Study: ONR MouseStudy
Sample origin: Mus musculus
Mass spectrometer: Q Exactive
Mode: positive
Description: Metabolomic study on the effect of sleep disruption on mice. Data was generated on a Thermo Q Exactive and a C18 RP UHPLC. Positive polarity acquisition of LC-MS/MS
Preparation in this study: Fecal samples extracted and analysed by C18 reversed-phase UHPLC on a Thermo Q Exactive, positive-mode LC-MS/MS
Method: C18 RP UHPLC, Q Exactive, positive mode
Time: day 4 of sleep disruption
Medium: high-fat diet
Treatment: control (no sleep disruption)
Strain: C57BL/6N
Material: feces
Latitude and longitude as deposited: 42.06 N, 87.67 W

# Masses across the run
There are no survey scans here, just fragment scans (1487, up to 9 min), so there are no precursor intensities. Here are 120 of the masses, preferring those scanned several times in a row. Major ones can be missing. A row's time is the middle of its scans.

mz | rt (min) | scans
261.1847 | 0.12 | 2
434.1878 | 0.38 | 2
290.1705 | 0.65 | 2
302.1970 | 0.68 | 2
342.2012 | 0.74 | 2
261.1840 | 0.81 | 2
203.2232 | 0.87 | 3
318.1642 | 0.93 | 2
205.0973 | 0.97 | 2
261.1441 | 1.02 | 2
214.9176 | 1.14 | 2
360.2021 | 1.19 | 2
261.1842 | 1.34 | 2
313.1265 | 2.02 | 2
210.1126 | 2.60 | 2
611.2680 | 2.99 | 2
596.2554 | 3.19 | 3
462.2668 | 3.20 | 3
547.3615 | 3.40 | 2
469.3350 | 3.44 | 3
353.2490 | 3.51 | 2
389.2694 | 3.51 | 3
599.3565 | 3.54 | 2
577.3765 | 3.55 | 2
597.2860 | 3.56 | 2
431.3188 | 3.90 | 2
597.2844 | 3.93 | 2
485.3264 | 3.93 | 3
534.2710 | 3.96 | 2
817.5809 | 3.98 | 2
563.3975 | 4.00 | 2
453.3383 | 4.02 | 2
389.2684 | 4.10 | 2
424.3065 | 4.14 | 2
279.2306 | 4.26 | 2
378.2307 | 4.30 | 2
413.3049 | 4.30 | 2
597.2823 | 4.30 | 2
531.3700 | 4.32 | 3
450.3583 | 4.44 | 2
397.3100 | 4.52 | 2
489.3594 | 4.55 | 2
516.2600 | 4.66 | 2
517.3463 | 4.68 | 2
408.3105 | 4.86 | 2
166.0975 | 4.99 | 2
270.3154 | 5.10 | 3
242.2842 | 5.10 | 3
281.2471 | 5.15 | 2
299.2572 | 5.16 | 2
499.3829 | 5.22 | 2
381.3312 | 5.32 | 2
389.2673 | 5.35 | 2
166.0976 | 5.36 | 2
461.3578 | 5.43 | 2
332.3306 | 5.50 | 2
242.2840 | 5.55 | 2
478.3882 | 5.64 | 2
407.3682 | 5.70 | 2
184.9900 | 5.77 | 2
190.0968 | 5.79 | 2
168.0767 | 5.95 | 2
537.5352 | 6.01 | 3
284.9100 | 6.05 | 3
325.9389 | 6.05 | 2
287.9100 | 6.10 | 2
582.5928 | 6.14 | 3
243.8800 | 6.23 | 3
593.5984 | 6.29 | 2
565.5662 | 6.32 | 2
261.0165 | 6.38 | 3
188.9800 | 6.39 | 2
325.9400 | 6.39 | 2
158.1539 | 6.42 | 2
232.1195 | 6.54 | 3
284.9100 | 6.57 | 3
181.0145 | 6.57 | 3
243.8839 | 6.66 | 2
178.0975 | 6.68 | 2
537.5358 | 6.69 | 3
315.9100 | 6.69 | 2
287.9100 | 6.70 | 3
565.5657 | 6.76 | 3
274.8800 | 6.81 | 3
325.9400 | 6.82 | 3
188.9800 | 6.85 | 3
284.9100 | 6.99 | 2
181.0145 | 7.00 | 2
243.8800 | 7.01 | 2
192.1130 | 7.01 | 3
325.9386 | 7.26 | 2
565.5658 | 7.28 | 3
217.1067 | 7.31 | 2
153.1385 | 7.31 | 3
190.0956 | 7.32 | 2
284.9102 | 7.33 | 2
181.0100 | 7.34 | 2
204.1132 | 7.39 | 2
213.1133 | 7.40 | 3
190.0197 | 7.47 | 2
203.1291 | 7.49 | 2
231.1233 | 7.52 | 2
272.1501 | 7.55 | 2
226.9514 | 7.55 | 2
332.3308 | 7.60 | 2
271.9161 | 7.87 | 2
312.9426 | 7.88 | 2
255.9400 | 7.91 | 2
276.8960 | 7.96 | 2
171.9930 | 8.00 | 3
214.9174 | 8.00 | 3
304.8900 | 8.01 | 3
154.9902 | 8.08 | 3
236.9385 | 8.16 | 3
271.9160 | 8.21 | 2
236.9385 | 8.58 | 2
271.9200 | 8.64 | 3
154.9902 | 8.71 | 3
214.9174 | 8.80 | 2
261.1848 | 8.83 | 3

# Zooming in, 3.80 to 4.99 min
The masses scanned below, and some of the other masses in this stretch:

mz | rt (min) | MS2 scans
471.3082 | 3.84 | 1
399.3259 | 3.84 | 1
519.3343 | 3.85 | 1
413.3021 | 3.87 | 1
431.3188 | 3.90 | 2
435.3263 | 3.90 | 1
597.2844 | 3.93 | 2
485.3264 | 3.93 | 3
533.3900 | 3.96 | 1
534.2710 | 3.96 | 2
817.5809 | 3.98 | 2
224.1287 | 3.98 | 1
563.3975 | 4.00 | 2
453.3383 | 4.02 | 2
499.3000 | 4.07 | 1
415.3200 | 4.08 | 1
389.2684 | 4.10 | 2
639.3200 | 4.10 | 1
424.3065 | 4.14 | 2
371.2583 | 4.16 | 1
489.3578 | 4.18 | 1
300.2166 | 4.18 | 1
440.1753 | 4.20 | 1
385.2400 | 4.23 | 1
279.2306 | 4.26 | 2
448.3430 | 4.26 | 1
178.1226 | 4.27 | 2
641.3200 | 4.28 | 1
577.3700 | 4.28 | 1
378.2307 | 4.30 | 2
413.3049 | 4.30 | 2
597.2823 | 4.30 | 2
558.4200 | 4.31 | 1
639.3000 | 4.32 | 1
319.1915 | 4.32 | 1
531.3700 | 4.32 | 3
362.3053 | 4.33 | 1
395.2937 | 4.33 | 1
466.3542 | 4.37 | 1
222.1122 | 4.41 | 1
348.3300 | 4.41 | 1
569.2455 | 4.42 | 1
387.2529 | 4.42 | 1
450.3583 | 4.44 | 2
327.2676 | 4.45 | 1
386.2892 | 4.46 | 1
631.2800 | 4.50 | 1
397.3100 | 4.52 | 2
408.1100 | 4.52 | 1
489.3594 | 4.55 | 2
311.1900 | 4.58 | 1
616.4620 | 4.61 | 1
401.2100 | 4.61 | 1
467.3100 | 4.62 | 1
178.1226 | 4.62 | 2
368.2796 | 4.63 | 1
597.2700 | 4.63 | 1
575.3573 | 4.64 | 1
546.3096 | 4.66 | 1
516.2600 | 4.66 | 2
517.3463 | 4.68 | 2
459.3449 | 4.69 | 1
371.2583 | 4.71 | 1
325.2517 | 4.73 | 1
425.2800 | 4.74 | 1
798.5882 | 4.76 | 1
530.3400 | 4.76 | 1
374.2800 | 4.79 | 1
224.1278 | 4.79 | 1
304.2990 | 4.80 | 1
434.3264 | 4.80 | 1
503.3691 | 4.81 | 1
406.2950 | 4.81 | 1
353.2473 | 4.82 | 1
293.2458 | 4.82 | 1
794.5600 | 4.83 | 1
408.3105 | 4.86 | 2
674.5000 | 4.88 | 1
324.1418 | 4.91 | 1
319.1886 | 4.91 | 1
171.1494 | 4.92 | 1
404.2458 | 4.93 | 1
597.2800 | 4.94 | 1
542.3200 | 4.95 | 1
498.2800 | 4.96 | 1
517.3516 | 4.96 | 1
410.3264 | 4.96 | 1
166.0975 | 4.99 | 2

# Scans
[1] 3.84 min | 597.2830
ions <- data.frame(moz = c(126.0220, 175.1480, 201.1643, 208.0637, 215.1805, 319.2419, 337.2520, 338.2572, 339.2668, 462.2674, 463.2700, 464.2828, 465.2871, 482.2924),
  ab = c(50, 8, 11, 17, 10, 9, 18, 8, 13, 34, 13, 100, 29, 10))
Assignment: Tentatively Taurochenodeoxycholic acid 3-sulfate, CC(CCC(=O)NCCS(=O)(=O)O)C1CCC2C3C(O)CC4CC(OS(=O)(=O)O)CCC4(C)C3CCC12C or a related isomer (C26H45NO9S2, [M+NH4]+). Estimated probability 0.58.
Peak formulas, by exact mass:
- 462.2674 C22H40NO9+
- 339.2668 C24H35O+
- 215.1805 C16H23+
- 208.0637 C7H14NO4S+
- 201.1643 C15H21+
- 175.1480 C13H19+
- 126.0220 C2H8NO3S+
Ranked candidates for C26H45NO9S2 [M+NH4]+:
- Taurochenodeoxycholic acid 3-sulfate, CC(CCC(=O)NCCS(=O)(=O)O)C1CCC2C3C(O)CC4CC(OS(=O)(=O)O)CCC4(C)C3CCC12C, p=0.18
- Taurochenodeoxycholic acid 7-sulfate, CC(CCC(=O)NCCS(=O)(=O)O)C1CCC2C3C(OS(=O)(=O)O)CC4CC(O)CCC4(C)C3CCC12C, p=0.04
- something else, p=0.78

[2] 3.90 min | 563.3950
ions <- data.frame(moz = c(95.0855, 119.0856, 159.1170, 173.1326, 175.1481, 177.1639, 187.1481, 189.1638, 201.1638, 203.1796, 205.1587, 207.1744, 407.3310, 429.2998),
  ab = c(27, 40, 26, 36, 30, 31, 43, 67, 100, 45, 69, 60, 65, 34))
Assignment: Ion C33H55O7+, likely [M+H]+ of C33H54O7; structure open. Estimated probability 0.74.
Peak formulas, by exact mass:
- 429.2998 C27H41O4+
- 207.1744 C14H23O+
- 205.1587 C14H21O+
- 203.1796 C15H23+
- 201.1638 C15H21+
- 189.1638 C14H21+
- 187.1481 C14H19+
- 177.1639 C13H21+
- 175.1481 C13H19+
- 173.1326 C13H17+
- 159.1170 C12H15+
- 119.0856 C9H11+
- 95.0855 C7H11+

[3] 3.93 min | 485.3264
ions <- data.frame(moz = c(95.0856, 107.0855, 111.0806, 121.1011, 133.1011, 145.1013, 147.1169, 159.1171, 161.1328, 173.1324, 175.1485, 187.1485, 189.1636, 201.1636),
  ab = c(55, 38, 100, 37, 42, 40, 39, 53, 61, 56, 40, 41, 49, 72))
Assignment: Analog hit: Asiatic Acid | CC1CCC2(C(=O)O)CCC3(C)C(=CCC4C5(C)CC(O)C(O)C(C)(CO)C5CCC43C)C2C1C | [M+H-H2O]+ | delta +13.9793 | +O -H2. Ion formula C30H45O5+. Suggests CH2 oxidized to a carbonyl. The scaffold is a hypothesis.
Peak formulas, by exact mass:
- 201.1636 C15H21+
- 189.1636 C14H21+
- 187.1485 C14H19+
- 175.1485 C13H19+
- 173.1324 C13H17+
- 161.1328 C12H17+
- 159.1171 C12H15+
- 147.1169 C11H15+
- 145.1013 C11H13+
- 133.1011 C10H13+
- 121.1011 C9H13+
- 107.0855 C8H11+
- 95.0856 C7H11+

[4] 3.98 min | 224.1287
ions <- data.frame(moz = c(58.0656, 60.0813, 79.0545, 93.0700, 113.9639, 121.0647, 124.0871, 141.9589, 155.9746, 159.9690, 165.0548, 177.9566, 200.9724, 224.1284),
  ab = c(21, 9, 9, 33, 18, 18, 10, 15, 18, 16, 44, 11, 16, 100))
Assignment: The ion is C12H18NO3+. Estimated probability 1.00.
Peak formulas, by exact mass:
- 224.1284 C12H18NO3+ (precursor)
- 165.0548 C9H9O3+ (C3H9N lost)
- 121.0647 C8H9O+
- 93.0700 C7H9+
- 79.0545 C6H7+
- 60.0813 C3H10N+
- 58.0656 C3H8N+

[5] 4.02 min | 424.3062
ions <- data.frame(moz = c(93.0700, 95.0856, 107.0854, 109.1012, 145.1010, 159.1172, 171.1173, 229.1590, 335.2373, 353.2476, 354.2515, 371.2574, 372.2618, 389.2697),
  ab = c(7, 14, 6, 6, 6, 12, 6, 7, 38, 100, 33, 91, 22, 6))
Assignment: Likely 3-Dehydrocholic acid, CC(CCC(=O)O)C1CCC2C3C(O)CC4CC(=O)CCC4(C)C3CC(O)C12C or a close isomer (C24H38O5, [M+NH4]+). Estimated probability 0.85.
Peak formulas, by exact mass:
- 389.2697 C24H37O4+ (H2O + NH3 lost)
- 371.2574 C24H35O3+ (2 H2O + NH3 lost)
- 353.2476 C24H33O2+
- 335.2373 C24H31O+
- 229.1590 C16H21O+
- 171.1173 C13H15+
- 159.1172 C12H15+
- 145.1010 C11H13+
- 109.1012 C8H13+
- 107.0854 C8H11+
- 95.0856 C7H11+
- 93.0700 C7H9+
Ranked candidates for C24H38O5 [M+NH4]+:
- 3-Dehydrocholic acid, CC(CCC(=O)O)C1CCC2C3C(O)CC4CC(=O)CCC4(C)C3CC(O)C12C, p=0.38
- something else, p=0.62

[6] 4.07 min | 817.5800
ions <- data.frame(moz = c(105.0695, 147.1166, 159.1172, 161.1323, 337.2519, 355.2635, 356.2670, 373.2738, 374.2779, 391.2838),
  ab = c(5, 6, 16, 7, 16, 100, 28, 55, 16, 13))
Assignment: The ion is C48H81O10+. Estimated probability 1.00.
Peak formulas, by exact mass:
- 391.2838 C24H39O4+
- 373.2738 C24H37O3+
- 355.2635 C24H35O2+
- 337.2519 C24H33O+
- 161.1323 C12H17+
- 159.1172 C12H15+
- 147.1166 C11H15+
- 105.0695 C8H9+

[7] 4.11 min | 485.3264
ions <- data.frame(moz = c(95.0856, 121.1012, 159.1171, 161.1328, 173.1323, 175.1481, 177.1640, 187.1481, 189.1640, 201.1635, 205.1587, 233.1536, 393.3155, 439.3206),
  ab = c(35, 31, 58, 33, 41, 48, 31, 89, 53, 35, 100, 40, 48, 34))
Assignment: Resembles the [M+H-H2O]+ spectrum of arjunic acid (CC1(C)CCC2(C(=O)O)CCC3(C)C(=CCC4C5(C)CC(O)C(O)C(C)(C)C5CCC43C)C2C1O, m/z 471.3469); the precursor differs by +O -H2. That gives C30H45O5+. Suggests CH2 oxidized to a carbonyl. Treat the relationship as a lead only.
Peak formulas, by exact mass:
- 439.3206 C29H43O3+ (CH2O2 lost)
- 205.1587 C14H21O+
- 201.1635 C15H21+
- 189.1640 C14H21+
- 187.1481 C14H19+
- 177.1640 C13H21+
- 175.1481 C13H19+
- 173.1323 C13H17+
- 161.1328 C12H17+
- 159.1171 C12H15+
- 121.1012 C9H13+
- 95.0856 C7H11+

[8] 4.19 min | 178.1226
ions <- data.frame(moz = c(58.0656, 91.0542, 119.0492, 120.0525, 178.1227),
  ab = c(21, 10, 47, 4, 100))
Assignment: The ion is C11H16NO+. Estimated probability 1.00. Likely class: Benzene and substituted derivatives.
Peak formulas, by exact mass:
- 178.1227 C11H16NO+ (precursor)
- 119.0492 C8H7O+ (C3H9N lost)
- 91.0542 C7H7+ (C4H9NO lost)
- 58.0656 C3H8N+
Ranked candidates for C11H16NO [M]+:
- (3-formylphenyl)methyl-trimethylazanium, C[N+](C)(C)Cc1cccc(C=O)c1, p=0.18
- (2-formylphenyl)methyl-trimethylazanium, C[N+](C)(C)Cc1ccccc1C=O, p=0.18
- trimethyl(phenacyl)azanium, C[N+](C)(C)CC(=O)c1ccccc1, p=0.16
- (4-formylphenyl)methyl-trimethylazanium, C[N+](C)(C)Cc1ccc(C=O)cc1, p=0.04
- something else, p=0.44

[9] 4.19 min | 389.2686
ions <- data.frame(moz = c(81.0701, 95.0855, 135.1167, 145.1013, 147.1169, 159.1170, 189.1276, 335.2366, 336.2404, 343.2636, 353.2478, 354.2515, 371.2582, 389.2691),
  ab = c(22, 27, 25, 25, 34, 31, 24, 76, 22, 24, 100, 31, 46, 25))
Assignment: Comes out with scan 5, and together they fit one molecule, C24H38O5, as [M+NH4]+ there and [M+H-H2O]+ here. That would make the ion C24H37O4+.
Peak formulas, by exact mass:
- 389.2691 C24H37O4+ (precursor)
- 371.2582 C24H35O3+ (H2O lost)
- 353.2478 C24H33O2+ (2 H2O lost)
- 343.2636 C23H35O2+ (CH2O2 lost)
- 335.2366 C24H31O+ (3 H2O lost)
- 189.1276 C13H17O+
- 159.1170 C12H15+
- 147.1169 C11H15+
- 145.1013 C11H13+
- 135.1167 C10H15+
- 95.0855 C7H11+
- 81.0701 C6H9+

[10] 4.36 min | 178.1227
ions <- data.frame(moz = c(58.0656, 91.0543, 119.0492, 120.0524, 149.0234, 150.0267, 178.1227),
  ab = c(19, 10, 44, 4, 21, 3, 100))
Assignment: The ion is C11H16NO+. Estimated probability 1.00.
Peak formulas, by exact mass:
- 178.1227 C11H16NO+ (precursor)
- 119.0492 C8H7O+ (C3H9N lost)
- 91.0543 C7H7+ (C4H9NO lost)
- 58.0656 C3H8N+
Ranked candidates for C11H16NO [M]+:
- (3-formylphenyl)methyl-trimethylazanium, C[N+](C)(C)Cc1cccc(C=O)c1, p=0.18
- (2-formylphenyl)methyl-trimethylazanium, C[N+](C)(C)Cc1ccccc1C=O, p=0.18
- trimethyl(phenacyl)azanium, C[N+](C)(C)CC(=O)c1ccccc1, p=0.16
- (4-formylphenyl)methyl-trimethylazanium, C[N+](C)(C)Cc1ccc(C=O)cc1, p=0.04
- something else, p=0.44

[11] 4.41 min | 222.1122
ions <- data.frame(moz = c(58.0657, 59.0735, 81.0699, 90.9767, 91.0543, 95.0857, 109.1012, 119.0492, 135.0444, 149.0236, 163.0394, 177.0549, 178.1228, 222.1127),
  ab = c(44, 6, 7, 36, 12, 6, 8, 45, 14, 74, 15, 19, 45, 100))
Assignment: The ion is C12H16NO3+. Estimated probability 1.00.
Peak formulas, by exact mass:
- 222.1127 C12H16NO3+ (precursor)
- 178.1228 C11H16NO+ (CO2 lost)
- 177.0549 C10H9O3+ (C2H7N lost)
- 163.0394 C9H7O3+ (C3H9N lost)
- 149.0236 C8H5O3+ (C4H11N lost)
- 135.0444 C8H7O2+ (C4H9NO lost)
- 119.0492 C8H7O+
- 109.1012 C8H13+
- 95.0857 C7H11+
- 91.0543 C7H7+
- 81.0699 C6H9+
- 58.0657 C3H8N+
Ranked candidates for C12H16NO3 [M]+:
- C[N+](C)(C)CC(=O)c1ccc(C(=O)O)cc1 (in silico), p=0.09
- C[N+](C)(C)C(C(=O)O)C(=O)c1ccccc1 (in silico), p=0.07
- something else, p=0.84

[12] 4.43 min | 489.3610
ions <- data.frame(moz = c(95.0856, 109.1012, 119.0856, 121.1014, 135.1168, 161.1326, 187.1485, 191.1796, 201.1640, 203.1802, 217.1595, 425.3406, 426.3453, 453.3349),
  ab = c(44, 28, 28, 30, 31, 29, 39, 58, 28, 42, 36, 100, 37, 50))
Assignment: Ion C30H49O5+, likely [M+H]+ of C30H48O5; structure open. Estimated probability 0.91.
Peak formulas, by exact mass:
- 453.3349 C30H45O3+ (2 H2O lost)
- 425.3406 C29H45O2+ (CH2O2 + H2O lost)
- 217.1595 C15H21O+
- 203.1802 C15H23+
- 201.1640 C15H21+
- 191.1796 C14H23+
- 187.1485 C14H19+
- 161.1326 C12H17+
- 135.1168 C10H15+
- 121.1014 C9H13+
- 119.0856 C9H11+
- 109.1012 C8H13+
- 95.0856 C7H11+

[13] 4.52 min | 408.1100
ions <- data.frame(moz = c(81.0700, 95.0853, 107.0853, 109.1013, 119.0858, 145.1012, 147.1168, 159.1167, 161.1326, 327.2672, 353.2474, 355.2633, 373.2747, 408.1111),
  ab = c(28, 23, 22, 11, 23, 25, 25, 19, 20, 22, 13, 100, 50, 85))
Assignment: Tentative composition C18H19N5NaO3S+. Another ion of the same compound would help confirm this. Estimated probability 0.72.
Peak formulas, by exact mass:
- 408.1111 C18H19N5NaO3S+ (precursor)
- 161.1326 C12H17+
- 159.1167 C12H15+
- 147.1168 C11H15+
- 145.1012 C11H13+
- 119.0858 C9H11+
- 109.1013 C8H13+
- 107.0853 C8H11+
- 95.0853 C7H11+
- 81.0700 C6H9+

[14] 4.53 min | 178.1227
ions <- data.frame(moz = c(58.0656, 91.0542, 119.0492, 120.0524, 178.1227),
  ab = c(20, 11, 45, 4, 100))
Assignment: The ion is C11H16NO+. Estimated probability 1.00.
Peak formulas, by exact mass:
- 178.1227 C11H16NO+ (precursor)
- 119.0492 C8H7O+ (C3H9N lost)
- 91.0542 C7H7+ (C4H9NO lost)
- 58.0656 C3H8N+
Ranked candidates for C11H16NO [M]+:
- (3-formylphenyl)methyl-trimethylazanium, C[N+](C)(C)Cc1cccc(C=O)c1, p=0.34
- (2-formylphenyl)methyl-trimethylazanium, C[N+](C)(C)Cc1ccccc1C=O, p=0.27
- trimethyl(phenacyl)azanium, C[N+](C)(C)CC(=O)c1ccccc1, p=0.16
- (4-formylphenyl)methyl-trimethylazanium, C[N+](C)(C)Cc1ccc(C=O)cc1, p=0.04
- something else, p=0.19

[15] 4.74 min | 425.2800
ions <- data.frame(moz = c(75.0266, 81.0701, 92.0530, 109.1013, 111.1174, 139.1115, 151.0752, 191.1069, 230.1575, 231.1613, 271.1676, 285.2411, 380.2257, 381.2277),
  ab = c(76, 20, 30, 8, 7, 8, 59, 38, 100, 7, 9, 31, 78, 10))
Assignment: Small ions: 111.1174 C8H15+, 109.1013 C8H13+, 81.0701 C6H9+.

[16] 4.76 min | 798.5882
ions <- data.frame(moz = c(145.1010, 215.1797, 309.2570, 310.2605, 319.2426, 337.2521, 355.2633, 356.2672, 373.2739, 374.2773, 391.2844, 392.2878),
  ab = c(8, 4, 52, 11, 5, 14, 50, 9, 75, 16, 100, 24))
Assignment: Likely 12-Ketolithocholic acid, CC(CCC(=O)O)C1CCC2C3CCC4CC(O)CCC4(C)C3CC(=O)C12C or a close isomer (C24H38O4, [2M+NH4]+). Another ion of the same compound would help confirm this. Estimated probability 0.77.
Peak formulas, by exact mass:
- 391.2844 C24H39O4+
- 373.2739 C24H37O3+
- 355.2633 C24H35O2+
- 337.2521 C24H33O+
- 319.2426 C24H31+
- 309.2570 C23H33+
- 215.1797 C16H23+
- 145.1010 C11H13+

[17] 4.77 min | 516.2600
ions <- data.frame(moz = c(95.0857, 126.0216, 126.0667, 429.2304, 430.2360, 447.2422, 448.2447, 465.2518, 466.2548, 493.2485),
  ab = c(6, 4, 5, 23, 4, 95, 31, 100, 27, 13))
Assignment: Small ions: 95.0857 C7H11+. Candidate ion formulas, none certain: C28H38NO8+ 0.52.

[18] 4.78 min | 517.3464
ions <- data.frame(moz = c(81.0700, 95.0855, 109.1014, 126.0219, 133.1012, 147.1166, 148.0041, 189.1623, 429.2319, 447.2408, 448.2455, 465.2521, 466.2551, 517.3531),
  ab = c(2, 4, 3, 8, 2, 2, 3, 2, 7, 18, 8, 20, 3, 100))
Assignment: Small ions: 147.1166 C11H15+, 133.1012 C10H13+, 109.1014 C8H13+, 95.0855 C7H11+, 81.0700 C6H9+.

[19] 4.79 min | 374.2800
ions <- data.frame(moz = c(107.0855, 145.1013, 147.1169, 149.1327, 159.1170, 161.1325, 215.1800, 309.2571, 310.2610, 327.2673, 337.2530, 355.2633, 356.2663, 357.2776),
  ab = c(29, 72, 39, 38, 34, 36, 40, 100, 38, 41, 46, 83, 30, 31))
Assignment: Small ions: 161.1325 C12H17+, 159.1170 C12H15+, 149.1327 C11H17+, 147.1169 C11H15+, 145.1013 C11H13+, 107.0855 C8H11+.

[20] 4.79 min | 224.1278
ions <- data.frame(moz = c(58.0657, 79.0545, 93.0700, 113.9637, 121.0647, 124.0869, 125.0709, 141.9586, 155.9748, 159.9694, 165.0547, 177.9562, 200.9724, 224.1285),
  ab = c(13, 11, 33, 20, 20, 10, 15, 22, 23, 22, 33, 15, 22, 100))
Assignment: The ion is C12H18NO3+. This scan alone may not settle the call.

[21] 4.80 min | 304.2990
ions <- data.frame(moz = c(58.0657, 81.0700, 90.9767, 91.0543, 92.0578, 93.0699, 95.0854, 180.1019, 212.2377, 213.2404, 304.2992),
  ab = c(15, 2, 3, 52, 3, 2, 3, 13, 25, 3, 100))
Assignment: Likely Benzododecinium, CCCCCCCCCCCC[N+](C)(C)Cc1ccccc1 or a close isomer (C21H38N, [M]+). Estimated probability 0.79.
Peak formulas, by exact mass:
- 304.2992 C21H38N+ (precursor)
- 212.2377 C14H30N+ (C7H8 lost)
- 95.0854 C7H11+
- 93.0699 C7H9+
- 91.0543 C7H7+
- 81.0700 C6H9+
- 58.0657 C3H8N+

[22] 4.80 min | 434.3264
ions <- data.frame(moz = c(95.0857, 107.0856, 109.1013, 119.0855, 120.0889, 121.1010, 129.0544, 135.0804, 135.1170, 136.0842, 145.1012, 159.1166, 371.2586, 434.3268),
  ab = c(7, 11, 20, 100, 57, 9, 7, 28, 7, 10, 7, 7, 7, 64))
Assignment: Tentative composition C26H44NO4+. Estimated probability 0.78.
Peak formulas, by exact mass:
- 434.3268 C26H44NO4+ (precursor)
- 371.2586 C24H35O3+
- 159.1166 C12H15+
- 145.1012 C11H13+
- 135.1170 C10H15+
- 135.0804 C9H11O+
- 129.0544 C6H9O3+
- 121.1010 C9H13+
- 119.0855 C9H11+
- 109.1013 C8H13+
- 107.0856 C8H11+
- 95.0857 C7H11+

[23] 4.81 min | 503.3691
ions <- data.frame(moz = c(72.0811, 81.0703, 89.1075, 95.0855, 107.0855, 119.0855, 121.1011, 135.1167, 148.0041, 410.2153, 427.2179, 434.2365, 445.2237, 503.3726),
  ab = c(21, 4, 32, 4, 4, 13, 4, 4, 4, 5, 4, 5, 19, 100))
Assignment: Small ions: 135.1167 C10H15+, 121.1011 C9H13+, 119.0855 C9H11+, 107.0855 C8H11+, 95.0855 C7H11+, 89.1075 C4H13N2+, 81.0703 C6H9+, 72.0811 C4H10N+.

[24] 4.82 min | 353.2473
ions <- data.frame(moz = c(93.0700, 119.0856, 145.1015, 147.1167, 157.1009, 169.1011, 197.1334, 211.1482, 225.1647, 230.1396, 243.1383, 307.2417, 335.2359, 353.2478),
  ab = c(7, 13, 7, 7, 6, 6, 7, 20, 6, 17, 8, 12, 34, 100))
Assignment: Ion C24H33O2+, likely [M+H-2H2O]+ of C24H36O4; structure open. Estimated probability 0.77. Likely class: Steroids and steroid derivatives.
Peak formulas, by exact mass:
- 353.2478 C24H33O2+ (precursor)
- 335.2359 C24H31O+ (H2O lost)
- 307.2417 C23H31+ (CH2O2 lost)
- 243.1383 C16H19O2+
- 225.1647 C17H21+
- 211.1482 C16H19+
- 197.1334 C15H17+
- 169.1011 C13H13+
- 157.1009 C12H13+
- 147.1167 C11H15+
- 145.1015 C11H13+
- 119.0856 C9H11+
- 93.0700 C7H9+
Ranked candidates:
- 3,12-Diketocholanic acid, CC(CCC(=O)O)C1CCC2C3CCC4CC(=O)CCC4(C)C3CC(=O)C12C as [M+H-2H2O]+, p=0.46
- 3-Oxo-5beta-chola-8(14),11-dien-24-oic Acid, CC(CCC(=O)O)C1CCC2=C3CCC4CC(=O)CCC4(C)C3C=CC21C as [M+H-H2O]+, p=0.06
- 7,12-Dioxo-5beta-cholan-24-oic acid, CC(CCC(=O)O)C1CCC2C3C(=O)CC4CCCCC4(C)C3CC(=O)C12C as [M+H-2H2O]+, p=0.03
- something else, p=0.45

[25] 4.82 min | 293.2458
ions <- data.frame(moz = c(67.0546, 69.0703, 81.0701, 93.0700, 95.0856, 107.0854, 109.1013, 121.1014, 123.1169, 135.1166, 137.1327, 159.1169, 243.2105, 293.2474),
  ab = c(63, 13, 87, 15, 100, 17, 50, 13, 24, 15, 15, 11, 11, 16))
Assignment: A weak lead: FA 18:3 methyl ester, C19H32O2, [M+H]+. Estimated probability 0.59.
Peak formulas, by exact mass:
- 293.2474 C19H33O2+ (precursor)
- 243.2105 C18H27+
- 159.1169 C12H15+
- 137.1327 C10H17+
- 135.1166 C10H15+
- 123.1169 C9H15+
- 121.1014 C9H13+
- 109.1013 C8H13+
- 107.0854 C8H11+
- 95.0856 C7H11+
- 93.0700 C7H9+
- 81.0701 C6H9+
- 69.0703 C5H9+
- 67.0546 C5H7+

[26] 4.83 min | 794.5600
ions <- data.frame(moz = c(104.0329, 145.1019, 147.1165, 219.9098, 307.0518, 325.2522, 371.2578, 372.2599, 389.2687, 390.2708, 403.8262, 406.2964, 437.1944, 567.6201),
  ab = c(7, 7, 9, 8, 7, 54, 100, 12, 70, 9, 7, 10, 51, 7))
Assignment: Small ions: 147.1165 C11H15+, 145.1019 C11H13+.

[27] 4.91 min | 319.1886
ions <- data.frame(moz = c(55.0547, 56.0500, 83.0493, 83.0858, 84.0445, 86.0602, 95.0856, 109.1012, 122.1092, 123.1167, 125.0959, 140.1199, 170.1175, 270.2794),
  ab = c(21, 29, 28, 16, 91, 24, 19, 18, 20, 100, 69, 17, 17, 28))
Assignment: Tentative composition C19H27O4+. This scan alone may not settle the call. Estimated probability 0.59.
Peak formulas, by exact mass:
- 125.0959 C8H13O+
- 123.1167 C9H15+
- 109.1012 C8H13+
- 95.0856 C7H11+
- 83.0858 C6H11+
- 83.0493 C5H7O+
- 55.0547 C4H7+

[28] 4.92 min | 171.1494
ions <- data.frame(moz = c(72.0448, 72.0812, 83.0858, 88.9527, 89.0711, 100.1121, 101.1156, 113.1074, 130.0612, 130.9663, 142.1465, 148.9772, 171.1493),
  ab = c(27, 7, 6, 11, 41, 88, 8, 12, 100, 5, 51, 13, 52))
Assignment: Ion C9H19N2O+, likely [M+H]+ of C9H18N2O; structure open. Estimated probability 0.82.
Peak formulas, by exact mass:
- 171.1493 C9H19N2O+ (precursor)
- 113.1074 C6H13N2+ (C3H6O lost)
- 100.1121 C6H14N+ (C3H5NO lost)
- 89.0711 C3H9N2O+ (C6H10 lost)
- 83.0858 C6H11+ (C3H8N2O lost)
- 72.0812 C4H10N+ (C5H9NO lost)
- 72.0448 C3H6NO+ (C6H13N lost)
Ranked candidates for C9H18N2O [M+H]+:
- 2-amino-N-cyclohexylpropanamide, CC(N)C(=O)NC1CCCCC1, p=0.25
- 1-Cyclohexyl-3-ethylurea, CCNC(=O)NC1CCCCC1, p=0.12
- something else, p=0.63

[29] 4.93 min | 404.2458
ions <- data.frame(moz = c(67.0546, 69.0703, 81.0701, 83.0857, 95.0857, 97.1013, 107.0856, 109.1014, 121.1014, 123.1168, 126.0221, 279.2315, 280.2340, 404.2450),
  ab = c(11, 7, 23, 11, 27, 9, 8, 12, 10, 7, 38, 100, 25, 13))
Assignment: A weak lead: FA 18:2;O amide of taurine, C20H37NO5S, [M+H]+. Estimated probability 0.68.
Peak formulas, by exact mass:
- 404.2450 C20H38NO5S+ (precursor)
- 279.2315 C18H31O2+
- 126.0221 C2H8NO3S+
- 123.1168 C9H15+
- 121.1014 C9H13+
- 109.1014 C8H13+
- 107.0856 C8H11+
- 97.1013 C7H13+
- 95.0857 C7H11+
- 83.0857 C6H11+
- 81.0701 C6H9+
- 69.0703 C5H9+
- 67.0546 C5H7+

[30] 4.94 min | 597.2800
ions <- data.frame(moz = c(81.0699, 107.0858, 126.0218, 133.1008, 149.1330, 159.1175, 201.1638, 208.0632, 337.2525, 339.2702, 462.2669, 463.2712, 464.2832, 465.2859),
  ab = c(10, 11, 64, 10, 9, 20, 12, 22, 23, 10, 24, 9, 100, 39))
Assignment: Small ions: 159.1175 C12H15+, 149.1330 C11H17+, 133.1008 C10H13+, 107.0858 C8H11+, 81.0699 C6H9+.

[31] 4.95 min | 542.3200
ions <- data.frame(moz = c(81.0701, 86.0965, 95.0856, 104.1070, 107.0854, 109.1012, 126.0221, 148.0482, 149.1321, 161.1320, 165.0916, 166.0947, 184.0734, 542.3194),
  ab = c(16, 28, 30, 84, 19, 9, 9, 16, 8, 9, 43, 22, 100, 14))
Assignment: Tentative composition C26H50NNaO7P+. This scan alone may not settle the call. Estimated probability 0.81.
Peak formulas, by exact mass:
- 542.3194 C26H50NNaO7P+ (precursor)
- 165.0916 C10H13O2+
- 161.1320 C12H17+
- 149.1321 C11H17+
- 109.1012 C8H13+
- 107.0854 C8H11+
- 104.1070 C5H14NO+
- 95.0856 C7H11+
- 86.0965 C5H12N+
- 81.0701 C6H9+

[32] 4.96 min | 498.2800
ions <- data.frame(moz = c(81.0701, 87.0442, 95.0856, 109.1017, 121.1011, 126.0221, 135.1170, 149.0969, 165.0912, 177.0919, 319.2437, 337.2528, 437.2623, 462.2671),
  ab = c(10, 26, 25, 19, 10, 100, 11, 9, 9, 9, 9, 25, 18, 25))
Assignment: Small ions: 149.0969 C10H13O+, 135.1170 C10H15+, 121.1011 C9H13+, 109.1017 C8H13+, 95.0856 C7H11+, 87.0442 C4H7O2+, 81.0701 C6H9+. Candidate ion formulas, none certain: C26H45NO4PS+ 0.10.

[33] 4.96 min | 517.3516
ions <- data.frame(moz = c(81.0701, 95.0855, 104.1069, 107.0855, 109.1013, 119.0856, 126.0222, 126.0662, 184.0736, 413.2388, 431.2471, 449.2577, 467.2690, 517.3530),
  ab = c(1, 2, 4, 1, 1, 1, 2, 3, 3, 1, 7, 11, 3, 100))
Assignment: Tentative composition C31H49O6+. This scan alone may not settle the call.

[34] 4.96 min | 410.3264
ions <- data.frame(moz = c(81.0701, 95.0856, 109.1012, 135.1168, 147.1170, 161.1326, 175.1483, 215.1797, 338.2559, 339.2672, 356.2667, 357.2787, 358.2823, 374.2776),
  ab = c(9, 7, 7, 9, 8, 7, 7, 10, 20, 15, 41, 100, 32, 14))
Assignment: Likely Deoxycholic acid, CC(CCC(=O)O)C1CCC2C3CCC4CC(O)CCC4(C)C3CC(O)C12C or a close isomer (C24H40O4, [M+NH4]+). Estimated probability 0.83.
Peak formulas, by exact mass:
- 357.2787 C24H37O2+ (2 H2O + NH3 lost)
- 339.2672 C24H35O+
- 215.1797 C16H23+
- 175.1483 C13H19+
- 161.1326 C12H17+
- 147.1170 C11H15+
- 135.1168 C10H15+
- 109.1012 C8H13+
- 95.0856 C7H11+
- 81.0701 C6H9+
Ranked candidates for C24H40O4 [M+NH4]+:
- Deoxycholic acid, CC(CCC(=O)O)C1CCC2C3CCC4CC(O)CCC4(C)C3CC(O)C12C, p=0.40
- Hyodeoxycholic acid, CC(CCC(=O)O)C1CCC2C3CC(O)C4CC(O)CCC4(C)C3CCC12C, p=0.08
- ChenoDeoxyCholic acid, CC(CCC(=O)O)C1CCC2C3C(O)CC4CC(O)CCC4(C)C3CCC12C, p=0.08
- CC(CCC(=O)O)C1CCC2C3CCC4CC(O)CCC4(C)C3C(O)CC12C, p=0.04
- 11beta,12beta-Dihydroxy-5beta-cholan-24-oic Acid, CC(CCC(=O)O)C1CCC2C3CCC4CCCCC4(C)C3C(O)C(O)C12C, p=0.04
- something else, p=0.36

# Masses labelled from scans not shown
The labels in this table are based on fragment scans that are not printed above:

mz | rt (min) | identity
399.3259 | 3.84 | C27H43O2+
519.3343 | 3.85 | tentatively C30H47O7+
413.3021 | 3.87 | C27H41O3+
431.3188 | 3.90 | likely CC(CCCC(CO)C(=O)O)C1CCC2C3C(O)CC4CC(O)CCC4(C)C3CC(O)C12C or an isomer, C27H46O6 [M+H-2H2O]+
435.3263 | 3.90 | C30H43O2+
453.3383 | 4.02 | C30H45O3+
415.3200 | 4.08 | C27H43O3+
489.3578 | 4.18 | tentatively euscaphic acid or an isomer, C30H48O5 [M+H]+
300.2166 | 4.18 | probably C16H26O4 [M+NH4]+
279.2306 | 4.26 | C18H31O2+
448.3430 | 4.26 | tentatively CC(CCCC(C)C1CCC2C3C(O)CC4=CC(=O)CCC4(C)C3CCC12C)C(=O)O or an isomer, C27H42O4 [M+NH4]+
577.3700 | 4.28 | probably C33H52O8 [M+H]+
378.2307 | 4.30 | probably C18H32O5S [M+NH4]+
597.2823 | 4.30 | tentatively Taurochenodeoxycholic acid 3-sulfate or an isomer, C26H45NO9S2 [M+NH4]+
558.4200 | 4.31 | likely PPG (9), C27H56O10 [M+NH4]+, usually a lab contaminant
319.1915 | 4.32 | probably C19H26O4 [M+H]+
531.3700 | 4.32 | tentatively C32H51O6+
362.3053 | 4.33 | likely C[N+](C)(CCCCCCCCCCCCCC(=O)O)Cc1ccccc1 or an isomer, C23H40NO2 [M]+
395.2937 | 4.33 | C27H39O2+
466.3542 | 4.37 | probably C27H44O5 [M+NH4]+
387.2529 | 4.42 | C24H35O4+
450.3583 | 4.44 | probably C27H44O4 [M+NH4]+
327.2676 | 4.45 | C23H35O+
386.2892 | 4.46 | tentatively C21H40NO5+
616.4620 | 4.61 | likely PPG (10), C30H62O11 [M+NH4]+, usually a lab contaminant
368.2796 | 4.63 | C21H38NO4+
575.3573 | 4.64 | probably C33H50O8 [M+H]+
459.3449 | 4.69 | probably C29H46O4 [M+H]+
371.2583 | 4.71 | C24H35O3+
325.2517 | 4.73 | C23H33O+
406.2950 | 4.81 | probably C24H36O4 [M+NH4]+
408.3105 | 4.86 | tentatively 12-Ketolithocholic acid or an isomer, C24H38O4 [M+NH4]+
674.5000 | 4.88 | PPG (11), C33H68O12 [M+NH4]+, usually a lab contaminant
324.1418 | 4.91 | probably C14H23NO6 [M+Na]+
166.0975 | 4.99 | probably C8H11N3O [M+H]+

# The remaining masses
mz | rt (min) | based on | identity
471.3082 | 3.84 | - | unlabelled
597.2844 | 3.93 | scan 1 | tentatively Taurochenodeoxycholic acid 3-sulfate or an isomer, C26H45NO9S2 [M+NH4]+
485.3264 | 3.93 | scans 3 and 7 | C30H45O5+
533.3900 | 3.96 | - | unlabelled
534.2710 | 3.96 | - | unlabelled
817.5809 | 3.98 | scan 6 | C48H81O10+
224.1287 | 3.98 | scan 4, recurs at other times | C12H18NO3+ (perhaps background, or a peak's tail)
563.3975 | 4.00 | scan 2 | probably C33H54O7 [M+H]+
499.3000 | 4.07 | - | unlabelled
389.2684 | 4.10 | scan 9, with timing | probably [M+H-H2O]+ of the molecule that gives 424.3065 (likely 3-Dehydrocholic acid or an isomer)
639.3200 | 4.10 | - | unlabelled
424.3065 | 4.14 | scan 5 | likely 3-Dehydrocholic acid or an isomer, C24H38O5 [M+NH4]+
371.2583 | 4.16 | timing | probably [M+H-2H2O]+ of the molecule that gives 424.3065 (likely 3-Dehydrocholic acid or an isomer)
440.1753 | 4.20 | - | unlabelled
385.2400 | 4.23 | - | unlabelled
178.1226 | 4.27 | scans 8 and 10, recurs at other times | C11H16NO+ (perhaps background, or a peak's tail)
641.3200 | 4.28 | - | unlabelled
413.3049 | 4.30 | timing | probably [M+H-H2O]+ of the molecule that gives 448.3430 (C27H42O4)
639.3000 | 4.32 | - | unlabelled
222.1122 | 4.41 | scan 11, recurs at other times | C12H16NO3+ (perhaps background, or a peak's tail)
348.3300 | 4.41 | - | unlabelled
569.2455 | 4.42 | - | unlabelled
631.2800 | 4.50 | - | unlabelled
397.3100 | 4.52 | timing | probably [M+H-2H2O]+ of the molecule that gives 450.3583 (C27H44O4)
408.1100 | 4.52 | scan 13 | tentatively C18H19N5NaO3S+
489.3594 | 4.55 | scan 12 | probably C30H48O5 [M+H]+
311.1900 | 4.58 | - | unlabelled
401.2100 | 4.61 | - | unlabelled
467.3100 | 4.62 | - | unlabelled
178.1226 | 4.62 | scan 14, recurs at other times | C11H16NO+ (perhaps background, or a peak's tail)
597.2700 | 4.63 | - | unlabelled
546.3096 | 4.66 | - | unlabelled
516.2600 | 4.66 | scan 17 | unlabelled
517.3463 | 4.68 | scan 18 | unlabelled
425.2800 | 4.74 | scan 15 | unlabelled
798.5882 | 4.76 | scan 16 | likely 12-Ketolithocholic acid or an isomer, C24H38O4 [2M+NH4]+
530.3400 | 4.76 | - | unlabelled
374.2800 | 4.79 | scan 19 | unlabelled
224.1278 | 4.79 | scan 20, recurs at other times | probably C12H18NO3+ (perhaps background, or a peak's tail)
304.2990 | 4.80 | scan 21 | likely Benzododecinium or an isomer, C21H38N [M]+, usually a lab contaminant
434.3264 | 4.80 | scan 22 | tentatively C26H44NO4+
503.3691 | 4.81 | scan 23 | unlabelled
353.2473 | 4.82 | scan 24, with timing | probably [M+H-2H2O]+ of the molecule that gives 406.2950 (C24H36O4)
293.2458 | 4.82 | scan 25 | tentatively FA 18:3 methyl ester, C19H32O2 [M+H]+
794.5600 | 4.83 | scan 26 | unlabelled
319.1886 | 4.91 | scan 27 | tentatively C19H27O4+
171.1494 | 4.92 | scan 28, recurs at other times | probably C9H18N2O [M+H]+ (perhaps background, or a peak's tail)
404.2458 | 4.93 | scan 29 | tentatively FA 18:2;O amide of taurine, C20H37NO5S [M+H]+
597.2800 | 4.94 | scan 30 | unlabelled
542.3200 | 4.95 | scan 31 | tentatively C26H50NNaO7P+
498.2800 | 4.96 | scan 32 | unlabelled
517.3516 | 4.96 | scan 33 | tentatively C31H49O6+
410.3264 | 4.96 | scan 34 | likely Deoxycholic acid or an isomer, C24H40O4 [M+NH4]+

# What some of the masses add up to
- At 4.14 min, 3 masses probably come from one molecule, likely 3-Dehydrocholic acid or an isomer (C24H38O5): 424.3065 [M+NH4]+, 389.2684 [M+H-H2O]+ and 371.2583 [M+H-2H2O]+.
- At 4.26 min, 2 masses probably come from one molecule, tentatively CC(CCCC(C)C1CCC2C3C(O)CC4=CC(=O)CCC4(C)C3CCC12C)C(=O)O or an isomer (C27H42O4): 448.3430 [M+NH4]+ and 413.3049 [M+H-H2O]+.
- At 4.44 min, 2 masses probably come from one molecule, C27H44O4: 450.3583 [M+NH4]+ and 397.3100 [M+H-2H2O]+.
- At 4.81 min, 2 masses probably come from one molecule, C24H36O4: 406.2950 [M+NH4]+ and 353.2473 [M+H-2H2O]+.